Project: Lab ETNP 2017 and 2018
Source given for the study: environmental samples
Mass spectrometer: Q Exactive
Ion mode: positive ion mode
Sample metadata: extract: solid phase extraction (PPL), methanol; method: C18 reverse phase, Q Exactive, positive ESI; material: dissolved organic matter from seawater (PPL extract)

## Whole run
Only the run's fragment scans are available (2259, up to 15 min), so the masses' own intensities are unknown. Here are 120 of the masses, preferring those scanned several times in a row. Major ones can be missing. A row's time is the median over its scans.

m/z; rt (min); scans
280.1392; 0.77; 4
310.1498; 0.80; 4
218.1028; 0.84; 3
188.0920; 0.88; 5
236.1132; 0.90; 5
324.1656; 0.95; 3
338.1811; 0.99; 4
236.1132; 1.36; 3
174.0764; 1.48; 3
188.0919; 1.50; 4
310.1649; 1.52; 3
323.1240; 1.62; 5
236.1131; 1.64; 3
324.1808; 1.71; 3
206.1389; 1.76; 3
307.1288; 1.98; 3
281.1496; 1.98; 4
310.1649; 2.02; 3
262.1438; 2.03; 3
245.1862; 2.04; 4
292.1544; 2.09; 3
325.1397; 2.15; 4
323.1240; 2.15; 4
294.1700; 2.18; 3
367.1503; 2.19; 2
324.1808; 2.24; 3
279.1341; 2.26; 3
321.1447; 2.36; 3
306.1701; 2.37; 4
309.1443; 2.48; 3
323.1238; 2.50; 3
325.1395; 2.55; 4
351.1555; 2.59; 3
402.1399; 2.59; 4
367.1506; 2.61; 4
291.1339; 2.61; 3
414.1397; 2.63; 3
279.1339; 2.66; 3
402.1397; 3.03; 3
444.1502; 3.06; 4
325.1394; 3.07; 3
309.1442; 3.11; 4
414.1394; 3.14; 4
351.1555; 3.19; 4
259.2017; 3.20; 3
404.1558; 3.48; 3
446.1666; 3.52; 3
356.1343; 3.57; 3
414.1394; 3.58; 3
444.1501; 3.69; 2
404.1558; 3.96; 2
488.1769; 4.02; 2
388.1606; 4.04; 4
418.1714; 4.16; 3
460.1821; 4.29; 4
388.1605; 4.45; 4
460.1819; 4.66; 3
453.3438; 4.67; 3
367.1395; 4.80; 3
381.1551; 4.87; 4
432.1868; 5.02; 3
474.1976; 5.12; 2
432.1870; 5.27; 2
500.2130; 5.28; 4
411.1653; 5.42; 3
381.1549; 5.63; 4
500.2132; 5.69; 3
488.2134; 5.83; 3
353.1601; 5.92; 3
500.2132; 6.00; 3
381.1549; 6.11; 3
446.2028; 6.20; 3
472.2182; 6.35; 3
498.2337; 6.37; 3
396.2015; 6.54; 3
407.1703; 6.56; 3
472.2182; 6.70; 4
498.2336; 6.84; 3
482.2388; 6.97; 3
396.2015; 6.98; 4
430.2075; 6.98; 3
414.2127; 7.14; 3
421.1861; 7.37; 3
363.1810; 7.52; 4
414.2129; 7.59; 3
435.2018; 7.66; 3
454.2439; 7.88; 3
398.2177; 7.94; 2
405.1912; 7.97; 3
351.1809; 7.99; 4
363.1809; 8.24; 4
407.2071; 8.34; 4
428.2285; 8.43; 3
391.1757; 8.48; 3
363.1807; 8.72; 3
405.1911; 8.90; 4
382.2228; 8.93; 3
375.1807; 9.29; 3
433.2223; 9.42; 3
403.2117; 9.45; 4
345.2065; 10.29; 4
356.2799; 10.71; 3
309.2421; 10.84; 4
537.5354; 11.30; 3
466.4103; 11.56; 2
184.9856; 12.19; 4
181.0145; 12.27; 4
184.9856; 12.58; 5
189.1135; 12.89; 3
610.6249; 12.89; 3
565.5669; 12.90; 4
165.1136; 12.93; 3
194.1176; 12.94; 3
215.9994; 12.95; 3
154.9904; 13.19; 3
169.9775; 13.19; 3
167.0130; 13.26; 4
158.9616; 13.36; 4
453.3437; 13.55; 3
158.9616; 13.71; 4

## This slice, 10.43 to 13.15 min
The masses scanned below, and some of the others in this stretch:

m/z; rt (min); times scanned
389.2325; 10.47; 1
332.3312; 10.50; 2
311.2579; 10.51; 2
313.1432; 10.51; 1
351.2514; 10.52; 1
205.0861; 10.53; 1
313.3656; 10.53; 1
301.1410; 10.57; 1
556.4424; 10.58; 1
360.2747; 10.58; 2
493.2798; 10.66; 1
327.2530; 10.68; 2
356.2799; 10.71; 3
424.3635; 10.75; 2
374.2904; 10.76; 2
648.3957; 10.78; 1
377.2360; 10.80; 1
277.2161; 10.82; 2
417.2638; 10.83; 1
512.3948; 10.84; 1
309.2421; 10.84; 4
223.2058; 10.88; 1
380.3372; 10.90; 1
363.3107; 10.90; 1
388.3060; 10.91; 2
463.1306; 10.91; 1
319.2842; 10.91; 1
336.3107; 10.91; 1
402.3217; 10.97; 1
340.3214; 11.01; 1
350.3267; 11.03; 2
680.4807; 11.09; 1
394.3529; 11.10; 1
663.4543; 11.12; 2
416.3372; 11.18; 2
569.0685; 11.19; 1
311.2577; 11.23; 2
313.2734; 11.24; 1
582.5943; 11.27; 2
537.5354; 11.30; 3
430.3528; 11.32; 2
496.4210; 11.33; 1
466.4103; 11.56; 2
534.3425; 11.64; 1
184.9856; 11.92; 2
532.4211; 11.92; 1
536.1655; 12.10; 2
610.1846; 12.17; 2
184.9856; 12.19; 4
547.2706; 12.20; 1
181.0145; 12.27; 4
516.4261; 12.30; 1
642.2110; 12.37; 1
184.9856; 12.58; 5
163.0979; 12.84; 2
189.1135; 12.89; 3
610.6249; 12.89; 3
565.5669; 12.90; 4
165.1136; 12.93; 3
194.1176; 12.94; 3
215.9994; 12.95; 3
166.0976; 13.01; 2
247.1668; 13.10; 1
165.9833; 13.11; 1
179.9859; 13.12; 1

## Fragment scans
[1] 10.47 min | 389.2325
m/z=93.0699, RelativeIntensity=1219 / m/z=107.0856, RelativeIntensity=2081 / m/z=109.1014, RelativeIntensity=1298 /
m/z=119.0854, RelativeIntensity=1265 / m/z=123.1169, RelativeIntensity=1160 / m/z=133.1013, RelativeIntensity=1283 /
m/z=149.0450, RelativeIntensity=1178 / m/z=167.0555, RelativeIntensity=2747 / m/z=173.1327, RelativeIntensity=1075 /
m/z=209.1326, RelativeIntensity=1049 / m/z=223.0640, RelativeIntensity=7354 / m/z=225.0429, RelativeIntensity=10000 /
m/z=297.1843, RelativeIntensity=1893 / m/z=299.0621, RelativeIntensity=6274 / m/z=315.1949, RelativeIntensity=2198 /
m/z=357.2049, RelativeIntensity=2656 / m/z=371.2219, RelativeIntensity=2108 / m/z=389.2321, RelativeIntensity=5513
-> Best ion formula, uncertain: C23H33O5+.

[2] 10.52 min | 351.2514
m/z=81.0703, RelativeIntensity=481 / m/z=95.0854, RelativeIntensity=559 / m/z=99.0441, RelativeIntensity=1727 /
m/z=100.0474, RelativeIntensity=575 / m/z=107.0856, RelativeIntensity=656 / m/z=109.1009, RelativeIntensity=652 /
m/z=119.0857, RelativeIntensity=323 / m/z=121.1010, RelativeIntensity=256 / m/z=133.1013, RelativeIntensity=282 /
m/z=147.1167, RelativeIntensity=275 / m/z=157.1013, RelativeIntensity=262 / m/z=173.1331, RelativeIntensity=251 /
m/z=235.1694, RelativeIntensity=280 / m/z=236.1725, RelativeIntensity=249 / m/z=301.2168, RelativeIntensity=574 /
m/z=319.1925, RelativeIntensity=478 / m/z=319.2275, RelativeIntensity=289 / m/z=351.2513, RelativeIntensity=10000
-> Best ion formula, uncertain: C21H35O4+. A better scan would help confirm this. (p = 0.84).
Possible structures for C21H34O4 [M+H]+ (probability): Pregnanetriolone, CC(O)C1(O)CCC2C3CCC4CC(O)CCC4(C)C3C(=O)CC21C: 0.11; COC1(C(C)C)C=C2C(=O)CC3C(C)(C)C(O)CCC3(C)C2CC1O: 0.04; COC12CCC3C(CCC4C(C)(C(=O)O)CCCC34C)(CC1(C)O)C2: 0.03; not listed: 0.82
Fragment ions: 81.0703 C6H9+; 95.0854 C7H11+; 99.0441 C5H7O2+; 107.0856 C8H11+; 109.1009 C8H13+; 119.0857 C9H11+; 121.1010 C9H13+; 133.1013 C10H13+; 147.1167 C11H15+; 157.1013 C12H13+; 173.1331 C13H17+; 235.1694 C15H23O2+; 301.2168 C20H29O2+; 319.2275 C20H31O3+ (CH4O lost); 351.2513 C21H35O4+ precursor

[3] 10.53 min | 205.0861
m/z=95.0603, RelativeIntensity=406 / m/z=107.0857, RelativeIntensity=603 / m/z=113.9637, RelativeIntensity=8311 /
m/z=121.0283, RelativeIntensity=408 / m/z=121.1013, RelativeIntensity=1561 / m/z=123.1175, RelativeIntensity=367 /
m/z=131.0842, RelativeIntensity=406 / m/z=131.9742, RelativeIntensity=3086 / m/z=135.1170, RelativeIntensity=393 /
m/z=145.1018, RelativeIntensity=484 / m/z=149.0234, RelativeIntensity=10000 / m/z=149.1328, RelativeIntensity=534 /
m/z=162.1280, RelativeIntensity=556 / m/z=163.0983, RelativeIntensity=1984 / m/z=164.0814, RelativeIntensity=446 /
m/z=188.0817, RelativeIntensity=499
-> [M+H-H2O]+ of C12H14O4, probably Monobutyl phthalate, CCCCOC(=O)c1ccccc1C(=O)O.

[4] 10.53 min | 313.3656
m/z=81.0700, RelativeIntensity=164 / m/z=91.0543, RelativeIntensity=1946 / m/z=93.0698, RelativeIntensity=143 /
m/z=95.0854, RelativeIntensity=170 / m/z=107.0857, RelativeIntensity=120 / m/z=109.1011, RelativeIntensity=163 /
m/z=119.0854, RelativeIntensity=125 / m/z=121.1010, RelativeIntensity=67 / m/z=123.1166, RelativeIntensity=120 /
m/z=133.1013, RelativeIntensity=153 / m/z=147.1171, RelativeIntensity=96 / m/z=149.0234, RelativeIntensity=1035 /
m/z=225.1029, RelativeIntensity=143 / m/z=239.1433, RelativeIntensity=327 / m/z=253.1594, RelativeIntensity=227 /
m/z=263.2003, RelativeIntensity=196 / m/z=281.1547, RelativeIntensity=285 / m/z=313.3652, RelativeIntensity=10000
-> Small ions: 109.1011 C8H13+, 107.0857 C8H11+, 95.0854 C7H11+, 93.0698 C7H9+, 91.0543 C7H7+, 81.0700 C6H9+.

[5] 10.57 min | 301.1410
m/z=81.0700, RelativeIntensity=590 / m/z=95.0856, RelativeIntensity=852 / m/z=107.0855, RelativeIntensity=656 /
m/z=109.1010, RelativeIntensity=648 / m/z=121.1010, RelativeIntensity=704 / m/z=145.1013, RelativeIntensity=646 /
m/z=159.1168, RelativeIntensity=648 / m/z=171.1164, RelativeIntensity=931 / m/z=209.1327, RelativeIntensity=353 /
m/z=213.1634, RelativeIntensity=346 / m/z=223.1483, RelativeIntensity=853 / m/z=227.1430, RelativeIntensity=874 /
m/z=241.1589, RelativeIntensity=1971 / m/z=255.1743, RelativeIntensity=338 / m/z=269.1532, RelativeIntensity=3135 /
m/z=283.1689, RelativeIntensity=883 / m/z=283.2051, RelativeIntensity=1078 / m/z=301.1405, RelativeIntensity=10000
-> C16H22NaO4+; most likely C16H22O4 as [M+Na]+. No structure assigned.

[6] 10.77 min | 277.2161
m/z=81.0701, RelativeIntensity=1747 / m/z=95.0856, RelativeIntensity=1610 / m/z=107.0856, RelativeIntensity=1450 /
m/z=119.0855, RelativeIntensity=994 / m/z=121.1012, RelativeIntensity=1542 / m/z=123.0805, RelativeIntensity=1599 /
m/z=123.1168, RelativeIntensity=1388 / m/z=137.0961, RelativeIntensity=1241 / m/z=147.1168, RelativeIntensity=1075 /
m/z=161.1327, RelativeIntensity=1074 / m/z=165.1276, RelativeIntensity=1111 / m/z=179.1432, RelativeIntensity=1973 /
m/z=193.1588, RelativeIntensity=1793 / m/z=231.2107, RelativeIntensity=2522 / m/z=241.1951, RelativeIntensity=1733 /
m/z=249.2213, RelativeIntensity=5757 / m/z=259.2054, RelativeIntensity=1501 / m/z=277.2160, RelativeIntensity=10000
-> The ion is C18H29O2+. (p = 1.00).
Fragment ions: 81.0701 C6H9+; 95.0856 C7H11+; 107.0856 C8H11+; 119.0855 C9H11+; 121.1012 C9H13+; 123.0805 C8H11O+; 123.1168 C9H15+; 137.0961 C9H13O+; 147.1168 C11H15+; 161.1327 C12H17+; 165.1276 C11H17O+; 179.1432 C12H19O+ (C6H10O lost); 193.1588 C13H21O+ (C5H8O lost); 231.2107 C17H27+ (CH2O2 lost); 241.1951 C18H25+ (2 H2O lost); 249.2213 C17H29O+ (CO lost); 259.2054 C18H27O+ (H2O lost); 277.2160 C18H29O2+ precursor

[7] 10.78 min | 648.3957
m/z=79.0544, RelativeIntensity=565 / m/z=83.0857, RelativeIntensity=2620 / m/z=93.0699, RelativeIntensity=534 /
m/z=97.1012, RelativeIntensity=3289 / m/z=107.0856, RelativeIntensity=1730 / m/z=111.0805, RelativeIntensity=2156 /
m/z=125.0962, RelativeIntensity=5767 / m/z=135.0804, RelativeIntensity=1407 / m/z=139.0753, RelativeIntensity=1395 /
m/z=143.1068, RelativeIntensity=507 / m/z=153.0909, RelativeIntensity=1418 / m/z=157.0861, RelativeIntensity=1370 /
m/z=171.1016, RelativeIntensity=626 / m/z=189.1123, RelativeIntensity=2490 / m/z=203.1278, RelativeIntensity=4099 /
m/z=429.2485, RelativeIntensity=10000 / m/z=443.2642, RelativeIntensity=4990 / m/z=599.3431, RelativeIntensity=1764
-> C32H58NO12+; most likely C32H54O12 as [M+NH4]+. No structure assigned. (p = 1.00).
Fragment ions: 79.0544 C6H7+; 83.0857 C6H11+; 93.0699 C7H9+; 97.1012 C7H13+; 107.0856 C8H11+; 111.0805 C7H11O+; 125.0962 C8H13O+; 135.0804 C9H11O+; 139.0753 C8H11O2+; 143.1068 C8H15O2+; 153.0909 C9H13O2+; 157.0861 C8H13O3+; 171.1016 C9H15O3+; 189.1123 C9H17O4+; 203.1278 C10H19O4+; 429.2485 C22H37O8+; 443.2642 C23H39O8+; 599.3431 C31H51O11+

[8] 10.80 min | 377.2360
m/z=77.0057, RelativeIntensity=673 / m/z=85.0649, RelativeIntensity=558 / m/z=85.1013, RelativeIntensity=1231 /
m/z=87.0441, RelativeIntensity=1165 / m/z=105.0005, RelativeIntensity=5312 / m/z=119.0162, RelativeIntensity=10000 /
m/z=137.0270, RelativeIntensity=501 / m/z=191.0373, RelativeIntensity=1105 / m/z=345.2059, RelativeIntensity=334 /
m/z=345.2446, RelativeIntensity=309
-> C19H37O5S+; most likely C19H36O5S as [M+H]+. No structure assigned. (p = 0.91). Likely class: Carboxylic acids and derivatives.
Fragment ions: 77.0057 C2H5OS+; 85.0649 C5H9O+; 85.1013 C6H13+; 87.0441 C4H7O2+; 105.0005 C3H5O2S+; 119.0162 C4H7O2S+; 137.0270 C4H9O3S+; 191.0373 C7H11O4S+

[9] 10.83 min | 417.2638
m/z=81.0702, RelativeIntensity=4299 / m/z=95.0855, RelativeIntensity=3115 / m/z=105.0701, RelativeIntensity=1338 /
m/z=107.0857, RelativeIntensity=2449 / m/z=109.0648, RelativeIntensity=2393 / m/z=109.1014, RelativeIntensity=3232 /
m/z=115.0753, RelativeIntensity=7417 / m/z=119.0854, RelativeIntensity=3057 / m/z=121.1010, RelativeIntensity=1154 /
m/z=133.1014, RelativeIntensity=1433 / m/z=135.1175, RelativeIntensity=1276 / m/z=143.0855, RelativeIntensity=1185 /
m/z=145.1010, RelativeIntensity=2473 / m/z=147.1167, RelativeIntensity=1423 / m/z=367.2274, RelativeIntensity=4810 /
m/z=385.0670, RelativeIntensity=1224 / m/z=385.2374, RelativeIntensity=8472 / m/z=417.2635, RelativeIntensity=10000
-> The ion is C25H37O5+. (p = 1.00).
Fragment ions: 81.0702 C6H9+; 95.0855 C7H11+; 105.0701 C8H9+; 107.0857 C8H11+; 109.0648 C7H9O+; 109.1014 C8H13+; 115.0753 C6H11O2+; 119.0854 C9H11+; 121.1010 C9H13+; 133.1014 C10H13+; 135.1175 C10H15+; 143.0855 C11H11+; 145.1010 C11H13+; 147.1167 C11H15+; 367.2274 C24H31O3+; 385.2374 C24H33O4+ (CH4O lost); 417.2635 C25H37O5+ precursor

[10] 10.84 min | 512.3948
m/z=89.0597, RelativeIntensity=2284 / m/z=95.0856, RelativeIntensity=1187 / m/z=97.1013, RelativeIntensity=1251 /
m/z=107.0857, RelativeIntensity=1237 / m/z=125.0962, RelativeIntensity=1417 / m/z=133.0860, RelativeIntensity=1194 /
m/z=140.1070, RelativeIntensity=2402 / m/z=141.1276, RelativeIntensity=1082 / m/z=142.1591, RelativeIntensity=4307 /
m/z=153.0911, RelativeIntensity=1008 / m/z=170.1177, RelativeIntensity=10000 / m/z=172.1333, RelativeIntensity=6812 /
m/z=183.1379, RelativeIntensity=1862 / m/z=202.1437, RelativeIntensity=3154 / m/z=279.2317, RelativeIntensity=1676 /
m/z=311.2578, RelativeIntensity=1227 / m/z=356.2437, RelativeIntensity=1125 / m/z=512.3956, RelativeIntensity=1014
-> The ion is C29H54NO6+. (p = 0.97).
Fragment ions: 95.0856 C7H11+; 97.1013 C7H13+; 107.0857 C8H11+; 125.0962 C8H13O+; 140.1070 C8H14NO+; 141.1276 C9H17O+; 142.1591 C9H20N+; 153.0911 C9H13O2+; 170.1177 C9H16NO2+; 172.1333 C9H18NO2+; 183.1379 C11H19O2+; 202.1437 C10H20NO3+; 279.2317 C18H31O2+; 311.2578 C19H35O3+; 356.2437 C19H34NO5+; 512.3956 C29H54NO6+ precursor

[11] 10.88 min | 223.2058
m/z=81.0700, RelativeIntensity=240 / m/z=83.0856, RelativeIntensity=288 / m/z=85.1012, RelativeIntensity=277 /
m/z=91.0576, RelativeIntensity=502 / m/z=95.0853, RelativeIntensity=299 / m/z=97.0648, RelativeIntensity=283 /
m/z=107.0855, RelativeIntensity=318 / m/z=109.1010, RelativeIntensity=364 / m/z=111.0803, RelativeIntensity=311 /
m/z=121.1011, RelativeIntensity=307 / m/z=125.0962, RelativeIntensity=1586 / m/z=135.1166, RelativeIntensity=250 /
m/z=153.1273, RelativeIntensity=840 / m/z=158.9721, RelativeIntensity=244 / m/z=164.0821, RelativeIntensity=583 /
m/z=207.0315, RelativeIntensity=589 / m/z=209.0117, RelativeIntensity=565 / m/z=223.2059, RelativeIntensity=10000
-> C15H27O+; most likely C15H26O as [M+H]+. No structure assigned. (p = 0.94).
Fragment ions: 81.0700 C6H9+; 83.0856 C6H11+; 85.1012 C6H13+; 95.0853 C7H11+; 97.0648 C6H9O+; 107.0855 C8H11+; 109.1010 C8H13+; 111.0803 C7H11O+; 121.1011 C9H13+; 125.0962 C8H13O+ (C7H14 lost); 135.1166 C10H15+ (C5H12O lost); 153.1273 C10H17O+ (C5H10 lost); 223.2059 C15H27O+ precursor

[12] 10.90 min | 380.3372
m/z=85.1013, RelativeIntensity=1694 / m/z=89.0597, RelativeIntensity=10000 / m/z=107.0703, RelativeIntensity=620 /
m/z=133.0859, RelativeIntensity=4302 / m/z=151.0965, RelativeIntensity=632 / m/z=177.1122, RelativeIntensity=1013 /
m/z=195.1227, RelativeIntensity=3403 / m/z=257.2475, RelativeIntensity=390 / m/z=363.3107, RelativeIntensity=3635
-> [M+NH4]+ of C20H42O5; probably 3,6,9,12-Tetraoxatetracosan-1-ol, CCCCCCCCCCCCOCCOCCOCCOCCO or a near isomer. (p = 0.83). Likely class: Organooxygen compounds.
Fragment ions: 85.1013 C6H13+; 107.0703 C4H11O3+; 151.0965 C6H15O4+; 195.1227 C8H19O5+; 363.3107 C20H43O5+ (NH3 lost)

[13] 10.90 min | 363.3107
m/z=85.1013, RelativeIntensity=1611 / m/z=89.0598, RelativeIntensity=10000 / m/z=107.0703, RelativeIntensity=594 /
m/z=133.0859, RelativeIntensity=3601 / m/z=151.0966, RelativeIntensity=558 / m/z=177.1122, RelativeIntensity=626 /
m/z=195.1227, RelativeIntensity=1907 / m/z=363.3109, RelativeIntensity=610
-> Comes out with scan 12, and together they fit one molecule, C20H42O5, as [M+NH4]+ there and [M+H]+ here. That would make the ion C20H43O5+.
Fragment ions: 85.1013 C6H13+; 107.0703 C4H11O3+; 151.0966 C6H15O4+; 195.1227 C8H19O5+; 363.3109 C20H43O5+ precursor

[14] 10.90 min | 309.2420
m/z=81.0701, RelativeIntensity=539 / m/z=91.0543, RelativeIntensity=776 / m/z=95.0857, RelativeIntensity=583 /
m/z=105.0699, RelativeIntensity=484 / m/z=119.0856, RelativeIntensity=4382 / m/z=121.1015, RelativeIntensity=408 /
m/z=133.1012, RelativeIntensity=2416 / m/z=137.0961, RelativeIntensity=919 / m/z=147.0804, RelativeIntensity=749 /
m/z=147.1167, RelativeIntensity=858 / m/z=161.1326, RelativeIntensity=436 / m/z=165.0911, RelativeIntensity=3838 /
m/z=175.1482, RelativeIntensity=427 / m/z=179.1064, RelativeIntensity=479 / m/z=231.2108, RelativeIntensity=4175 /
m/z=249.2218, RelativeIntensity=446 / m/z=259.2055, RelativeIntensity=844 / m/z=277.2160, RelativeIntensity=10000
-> The ion is C19H33O3+. (p = 1.00).
Fragment ions: 81.0701 C6H9+; 91.0543 C7H7+; 95.0857 C7H11+; 105.0699 C8H9+; 119.0856 C9H11+; 121.1015 C9H13+; 133.1012 C10H13+; 137.0961 C9H13O+; 147.0804 C10H11O+; 147.1167 C11H15+; 161.1326 C12H17+; 165.0911 C10H13O2+; 175.1482 C13H19+; 179.1064 C11H15O2+; 231.2108 C17H27+ (C2H6O3 lost); 249.2218 C17H29O+ (C2H4O2 lost); 259.2055 C18H27O+; 277.2160 C18H29O2+ (CH4O lost)

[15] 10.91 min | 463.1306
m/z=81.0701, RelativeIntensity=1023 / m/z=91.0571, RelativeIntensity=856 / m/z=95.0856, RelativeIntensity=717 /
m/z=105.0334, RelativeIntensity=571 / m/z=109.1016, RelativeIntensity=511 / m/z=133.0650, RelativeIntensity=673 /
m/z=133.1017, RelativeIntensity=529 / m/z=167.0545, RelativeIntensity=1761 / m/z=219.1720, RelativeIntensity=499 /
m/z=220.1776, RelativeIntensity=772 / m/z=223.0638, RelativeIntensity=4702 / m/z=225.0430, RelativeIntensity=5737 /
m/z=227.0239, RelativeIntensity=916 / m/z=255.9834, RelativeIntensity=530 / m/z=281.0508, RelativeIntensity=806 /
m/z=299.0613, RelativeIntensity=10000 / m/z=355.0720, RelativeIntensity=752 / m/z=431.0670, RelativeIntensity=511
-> Reads as siloxane background ion. (p = 0.97)

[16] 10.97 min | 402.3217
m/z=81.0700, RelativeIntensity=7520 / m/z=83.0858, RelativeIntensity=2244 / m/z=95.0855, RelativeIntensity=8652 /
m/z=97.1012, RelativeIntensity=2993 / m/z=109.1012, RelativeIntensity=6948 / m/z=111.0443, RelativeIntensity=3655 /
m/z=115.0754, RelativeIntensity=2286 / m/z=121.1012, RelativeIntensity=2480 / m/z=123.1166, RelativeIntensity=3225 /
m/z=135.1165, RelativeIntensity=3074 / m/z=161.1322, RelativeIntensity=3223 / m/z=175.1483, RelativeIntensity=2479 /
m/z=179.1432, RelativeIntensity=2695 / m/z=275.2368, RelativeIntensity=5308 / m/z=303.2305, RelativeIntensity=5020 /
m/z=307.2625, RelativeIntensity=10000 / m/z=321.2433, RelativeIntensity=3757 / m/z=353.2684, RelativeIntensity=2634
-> C22H44NO5+; most likely C22H40O5 as [M+NH4]+. No structure assigned. (p = 0.95).
Fragment ions: 81.0700 C6H9+; 83.0858 C6H11+; 95.0855 C7H11+; 97.1012 C7H13+; 109.1012 C8H13+; 111.0443 C6H7O2+; 115.0754 C6H11O2+; 121.1012 C9H13+; 123.1166 C9H15+; 135.1165 C10H15+; 161.1322 C12H17+; 175.1483 C13H19+; 179.1432 C12H19O+; 275.2368 C19H31O+; 303.2305 C20H31O2+; 307.2625 C20H35O2+; 321.2433 C20H33O3+; 353.2684 C21H37O4+

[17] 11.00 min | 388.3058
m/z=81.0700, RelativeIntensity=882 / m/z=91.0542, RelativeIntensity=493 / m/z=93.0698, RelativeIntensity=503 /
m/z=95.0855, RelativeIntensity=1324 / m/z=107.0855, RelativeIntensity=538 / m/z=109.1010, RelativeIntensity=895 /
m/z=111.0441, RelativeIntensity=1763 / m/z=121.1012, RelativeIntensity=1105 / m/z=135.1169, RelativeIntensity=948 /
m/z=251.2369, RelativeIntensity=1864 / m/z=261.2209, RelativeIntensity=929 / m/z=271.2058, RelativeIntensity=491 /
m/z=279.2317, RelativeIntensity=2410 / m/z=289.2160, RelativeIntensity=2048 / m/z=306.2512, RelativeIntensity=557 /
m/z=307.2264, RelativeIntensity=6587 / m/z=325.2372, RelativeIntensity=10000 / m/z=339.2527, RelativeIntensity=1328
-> C21H42NO5+; most likely C21H38O5 as [M+NH4]+. No structure assigned. (p = 0.98).
Fragment ions: 81.0700 C6H9+; 91.0542 C7H7+; 93.0698 C7H9+; 95.0855 C7H11+; 107.0855 C8H11+; 109.1010 C8H13+; 111.0441 C6H7O2+; 121.1012 C9H13+; 135.1169 C10H15+; 251.2369 C17H31O+; 261.2209 C18H29O+; 271.2058 C19H27O+; 279.2317 C18H31O2+; 289.2160 C19H29O2+; 307.2264 C19H31O3+; 325.2372 C19H33O4+; 339.2527 C20H35O4+

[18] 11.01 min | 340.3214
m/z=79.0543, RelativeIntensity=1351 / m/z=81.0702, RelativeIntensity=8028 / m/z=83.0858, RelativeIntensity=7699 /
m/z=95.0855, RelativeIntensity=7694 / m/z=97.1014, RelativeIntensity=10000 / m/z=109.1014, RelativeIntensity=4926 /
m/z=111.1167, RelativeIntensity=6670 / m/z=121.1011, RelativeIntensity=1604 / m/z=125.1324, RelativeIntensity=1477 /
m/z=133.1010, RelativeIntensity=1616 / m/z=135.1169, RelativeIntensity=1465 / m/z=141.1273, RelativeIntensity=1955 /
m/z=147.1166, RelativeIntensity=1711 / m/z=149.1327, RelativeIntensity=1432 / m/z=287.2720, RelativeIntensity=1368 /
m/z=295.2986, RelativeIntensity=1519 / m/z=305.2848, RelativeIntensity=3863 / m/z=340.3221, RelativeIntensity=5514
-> The ion is C21H42NO2+. (p = 0.99).
Fragment ions: 79.0543 C6H7+; 81.0702 C6H9+; 83.0858 C6H11+; 95.0855 C7H11+; 97.1014 C7H13+; 109.1014 C8H13+; 111.1167 C8H15+; 121.1011 C9H13+; 125.1324 C9H17+; 133.1010 C10H13+; 135.1169 C10H15+; 141.1273 C9H17O+; 147.1166 C11H15+; 149.1327 C11H17+; 287.2720 C21H35+ (2 H2O + NH3 lost); 295.2986 C20H39O+ (CH3NO lost); 305.2848 C21H37O+ (H2O + NH3 lost); 340.3221 C21H42NO2+ precursor

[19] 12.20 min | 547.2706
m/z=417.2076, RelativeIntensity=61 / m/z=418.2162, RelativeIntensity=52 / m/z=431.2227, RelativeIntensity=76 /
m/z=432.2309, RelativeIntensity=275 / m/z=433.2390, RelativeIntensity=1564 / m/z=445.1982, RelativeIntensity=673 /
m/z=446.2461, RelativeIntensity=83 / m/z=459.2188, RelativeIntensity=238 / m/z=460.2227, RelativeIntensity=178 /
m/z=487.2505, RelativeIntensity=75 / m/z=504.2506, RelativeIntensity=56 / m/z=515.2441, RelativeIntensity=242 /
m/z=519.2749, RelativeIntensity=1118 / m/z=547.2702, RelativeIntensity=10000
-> Losses from the precursor: CO to 519.2749, CH4O to 515.2441.

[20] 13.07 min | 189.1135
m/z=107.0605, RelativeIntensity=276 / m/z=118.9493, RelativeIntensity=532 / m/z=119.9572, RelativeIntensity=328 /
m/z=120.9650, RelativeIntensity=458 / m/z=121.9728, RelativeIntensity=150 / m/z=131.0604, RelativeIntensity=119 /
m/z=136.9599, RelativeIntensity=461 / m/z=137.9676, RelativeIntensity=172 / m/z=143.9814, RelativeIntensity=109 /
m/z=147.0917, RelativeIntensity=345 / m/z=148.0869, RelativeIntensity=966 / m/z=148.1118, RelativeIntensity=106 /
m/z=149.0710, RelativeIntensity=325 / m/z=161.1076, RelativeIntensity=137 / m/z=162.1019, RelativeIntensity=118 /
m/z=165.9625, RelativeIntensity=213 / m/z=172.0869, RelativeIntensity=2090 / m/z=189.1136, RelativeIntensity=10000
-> The ion is C10H13N4+. A better scan would help confirm this. (p = 0.91).
Fragment ions: 107.0605 C6H7N2+ (C4H6N2 lost); 131.0604 C8H7N2+ (C2H6N2 lost); 147.0917 C9H11N2+ (CH2N2 lost); 148.0869 C8H10N3+ (C2H3N lost); 162.1019 C9H12N3+ (HCN lost); 172.0869 C10H10N3+ (NH3 lost); 189.1136 C10H13N4+ precursor

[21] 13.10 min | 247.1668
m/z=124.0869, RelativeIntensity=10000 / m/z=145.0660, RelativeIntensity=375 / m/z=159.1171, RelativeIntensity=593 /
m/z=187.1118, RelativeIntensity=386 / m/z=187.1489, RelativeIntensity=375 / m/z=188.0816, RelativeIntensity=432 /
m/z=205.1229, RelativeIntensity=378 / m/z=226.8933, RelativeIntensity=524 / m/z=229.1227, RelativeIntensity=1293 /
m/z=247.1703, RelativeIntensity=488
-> Possibly a dimer of the ion at 124.0869. Small ions: 124.0869 C6H10N3+.

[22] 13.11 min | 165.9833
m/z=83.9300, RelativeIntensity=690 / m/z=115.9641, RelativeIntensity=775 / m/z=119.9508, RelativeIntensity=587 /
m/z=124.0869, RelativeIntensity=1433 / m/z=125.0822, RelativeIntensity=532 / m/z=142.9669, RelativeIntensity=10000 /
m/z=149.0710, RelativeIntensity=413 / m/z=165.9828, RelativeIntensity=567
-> Reads as inorganic or metal-containing ion. A better scan would help confirm this. (p = 0.78)

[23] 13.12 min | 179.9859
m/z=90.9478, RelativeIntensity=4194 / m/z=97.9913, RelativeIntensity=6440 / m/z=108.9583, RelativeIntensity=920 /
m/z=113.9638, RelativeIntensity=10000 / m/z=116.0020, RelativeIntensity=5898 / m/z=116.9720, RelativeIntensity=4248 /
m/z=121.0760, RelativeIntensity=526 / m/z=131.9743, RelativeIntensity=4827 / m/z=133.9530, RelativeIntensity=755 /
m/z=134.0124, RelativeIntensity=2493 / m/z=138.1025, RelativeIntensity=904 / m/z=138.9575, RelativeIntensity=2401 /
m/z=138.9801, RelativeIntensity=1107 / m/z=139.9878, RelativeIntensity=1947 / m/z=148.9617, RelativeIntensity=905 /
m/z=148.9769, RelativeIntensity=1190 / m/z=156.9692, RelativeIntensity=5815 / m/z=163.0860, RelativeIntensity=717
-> Reads as inorganic or metal-containing ion. (p = 0.80)

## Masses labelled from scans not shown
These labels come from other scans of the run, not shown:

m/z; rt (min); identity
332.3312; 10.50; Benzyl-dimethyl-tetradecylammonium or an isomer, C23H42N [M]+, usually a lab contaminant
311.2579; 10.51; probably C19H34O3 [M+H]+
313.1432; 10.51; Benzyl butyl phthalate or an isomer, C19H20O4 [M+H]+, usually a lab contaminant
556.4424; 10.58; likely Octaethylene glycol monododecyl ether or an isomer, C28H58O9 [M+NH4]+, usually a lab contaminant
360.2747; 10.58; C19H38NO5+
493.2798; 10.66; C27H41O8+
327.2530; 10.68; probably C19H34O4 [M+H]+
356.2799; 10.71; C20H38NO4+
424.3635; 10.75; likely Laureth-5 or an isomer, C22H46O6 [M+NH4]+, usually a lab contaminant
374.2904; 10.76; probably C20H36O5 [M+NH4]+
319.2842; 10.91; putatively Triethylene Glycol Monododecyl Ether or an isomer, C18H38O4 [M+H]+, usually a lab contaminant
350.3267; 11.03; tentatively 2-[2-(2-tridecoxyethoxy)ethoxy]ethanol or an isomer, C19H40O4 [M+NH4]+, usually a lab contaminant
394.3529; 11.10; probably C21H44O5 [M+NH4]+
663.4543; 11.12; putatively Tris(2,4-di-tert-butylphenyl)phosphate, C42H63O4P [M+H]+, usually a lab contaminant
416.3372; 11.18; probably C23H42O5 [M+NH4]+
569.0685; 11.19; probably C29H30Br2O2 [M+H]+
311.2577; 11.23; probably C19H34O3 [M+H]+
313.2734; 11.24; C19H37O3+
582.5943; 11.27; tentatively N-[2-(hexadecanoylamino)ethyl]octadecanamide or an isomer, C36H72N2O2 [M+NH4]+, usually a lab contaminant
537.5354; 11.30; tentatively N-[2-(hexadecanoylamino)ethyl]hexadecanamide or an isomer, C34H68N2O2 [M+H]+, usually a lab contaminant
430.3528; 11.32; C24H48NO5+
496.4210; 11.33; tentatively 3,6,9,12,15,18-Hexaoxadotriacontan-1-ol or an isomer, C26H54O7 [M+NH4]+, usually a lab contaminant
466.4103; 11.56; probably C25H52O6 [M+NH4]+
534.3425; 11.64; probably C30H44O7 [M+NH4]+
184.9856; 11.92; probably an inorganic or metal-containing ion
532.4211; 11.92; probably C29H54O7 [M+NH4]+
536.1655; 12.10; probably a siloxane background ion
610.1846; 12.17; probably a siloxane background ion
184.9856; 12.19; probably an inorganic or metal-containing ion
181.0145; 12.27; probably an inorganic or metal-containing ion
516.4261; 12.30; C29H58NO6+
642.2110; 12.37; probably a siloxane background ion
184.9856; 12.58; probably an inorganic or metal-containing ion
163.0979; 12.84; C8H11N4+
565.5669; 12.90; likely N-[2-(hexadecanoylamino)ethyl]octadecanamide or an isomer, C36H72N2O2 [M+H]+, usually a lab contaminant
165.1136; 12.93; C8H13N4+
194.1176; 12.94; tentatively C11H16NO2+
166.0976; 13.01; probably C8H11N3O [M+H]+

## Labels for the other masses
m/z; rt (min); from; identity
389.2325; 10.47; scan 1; tentatively C23H33O5+
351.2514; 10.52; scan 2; tentatively C21H35O4+
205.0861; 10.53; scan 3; likely Monobutyl phthalate, C12H14O4 [M+H-H2O]+, usually a lab contaminant
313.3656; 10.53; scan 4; no label
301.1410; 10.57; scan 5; probably C16H22O4 [M+Na]+
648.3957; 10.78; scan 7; probably C32H54O12 [M+NH4]+
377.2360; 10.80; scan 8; probably C19H36O5S [M+H]+
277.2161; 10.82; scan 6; C18H29O2+
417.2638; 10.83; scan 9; C25H37O5+
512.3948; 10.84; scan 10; C29H54NO6+
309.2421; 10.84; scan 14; C19H33O3+
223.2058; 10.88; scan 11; probably C15H26O [M+H]+
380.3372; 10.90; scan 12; likely 3,6,9,12-Tetraoxatetracosan-1-ol or an isomer, C20H42O5 [M+NH4]+, usually a lab contaminant
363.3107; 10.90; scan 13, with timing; probably [M+H]+ of the molecule that gives 380.3372 (likely 3,6,9,12-Tetraoxatetracosan-1-ol or an isomer), usually a lab contaminant
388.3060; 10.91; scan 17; probably C21H38O5 [M+NH4]+
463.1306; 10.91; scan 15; probably a siloxane background ion
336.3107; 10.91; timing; probably [M+NH4]+ of the molecule that gives 319.2842 (putatively Triethylene Glycol Monododecyl Ether or an isomer), usually a lab contaminant
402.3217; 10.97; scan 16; probably C22H40O5 [M+NH4]+
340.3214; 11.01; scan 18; C21H42NO2+
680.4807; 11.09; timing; probably [M+NH4]+ of the molecule that gives 663.4543 (putatively Tris(2,4-di-tert-butylphenyl)phosphate), usually a lab contaminant
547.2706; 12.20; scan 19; no label
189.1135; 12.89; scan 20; probably C10H13N4+
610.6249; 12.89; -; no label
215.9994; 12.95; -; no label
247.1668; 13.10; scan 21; no label
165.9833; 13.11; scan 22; probably an inorganic or metal-containing ion
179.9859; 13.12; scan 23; probably an inorganic or metal-containing ion

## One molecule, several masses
- At 10.90 min, 2 masses probably come from one molecule, likely 3,6,9,12-Tetraoxatetracosan-1-ol or an isomer (C20H42O5), usually a lab contaminant: 380.3372 [M+NH4]+ and 363.3107 [M+H]+.
- At 10.91 min, 2 masses probably come from one molecule, putatively Triethylene Glycol Monododecyl Ether or an isomer (C18H38O4), usually a lab contaminant: 319.2842 [M+H]+ and 336.3107 [M+NH4]+.
- At 11.12 min, 2 masses probably come from one molecule, putatively Tris(2,4-di-tert-butylphenyl)phosphate (C42H63O4P), usually a lab contaminant: 663.4543 [M+H]+ and 680.4807 [M+NH4]+.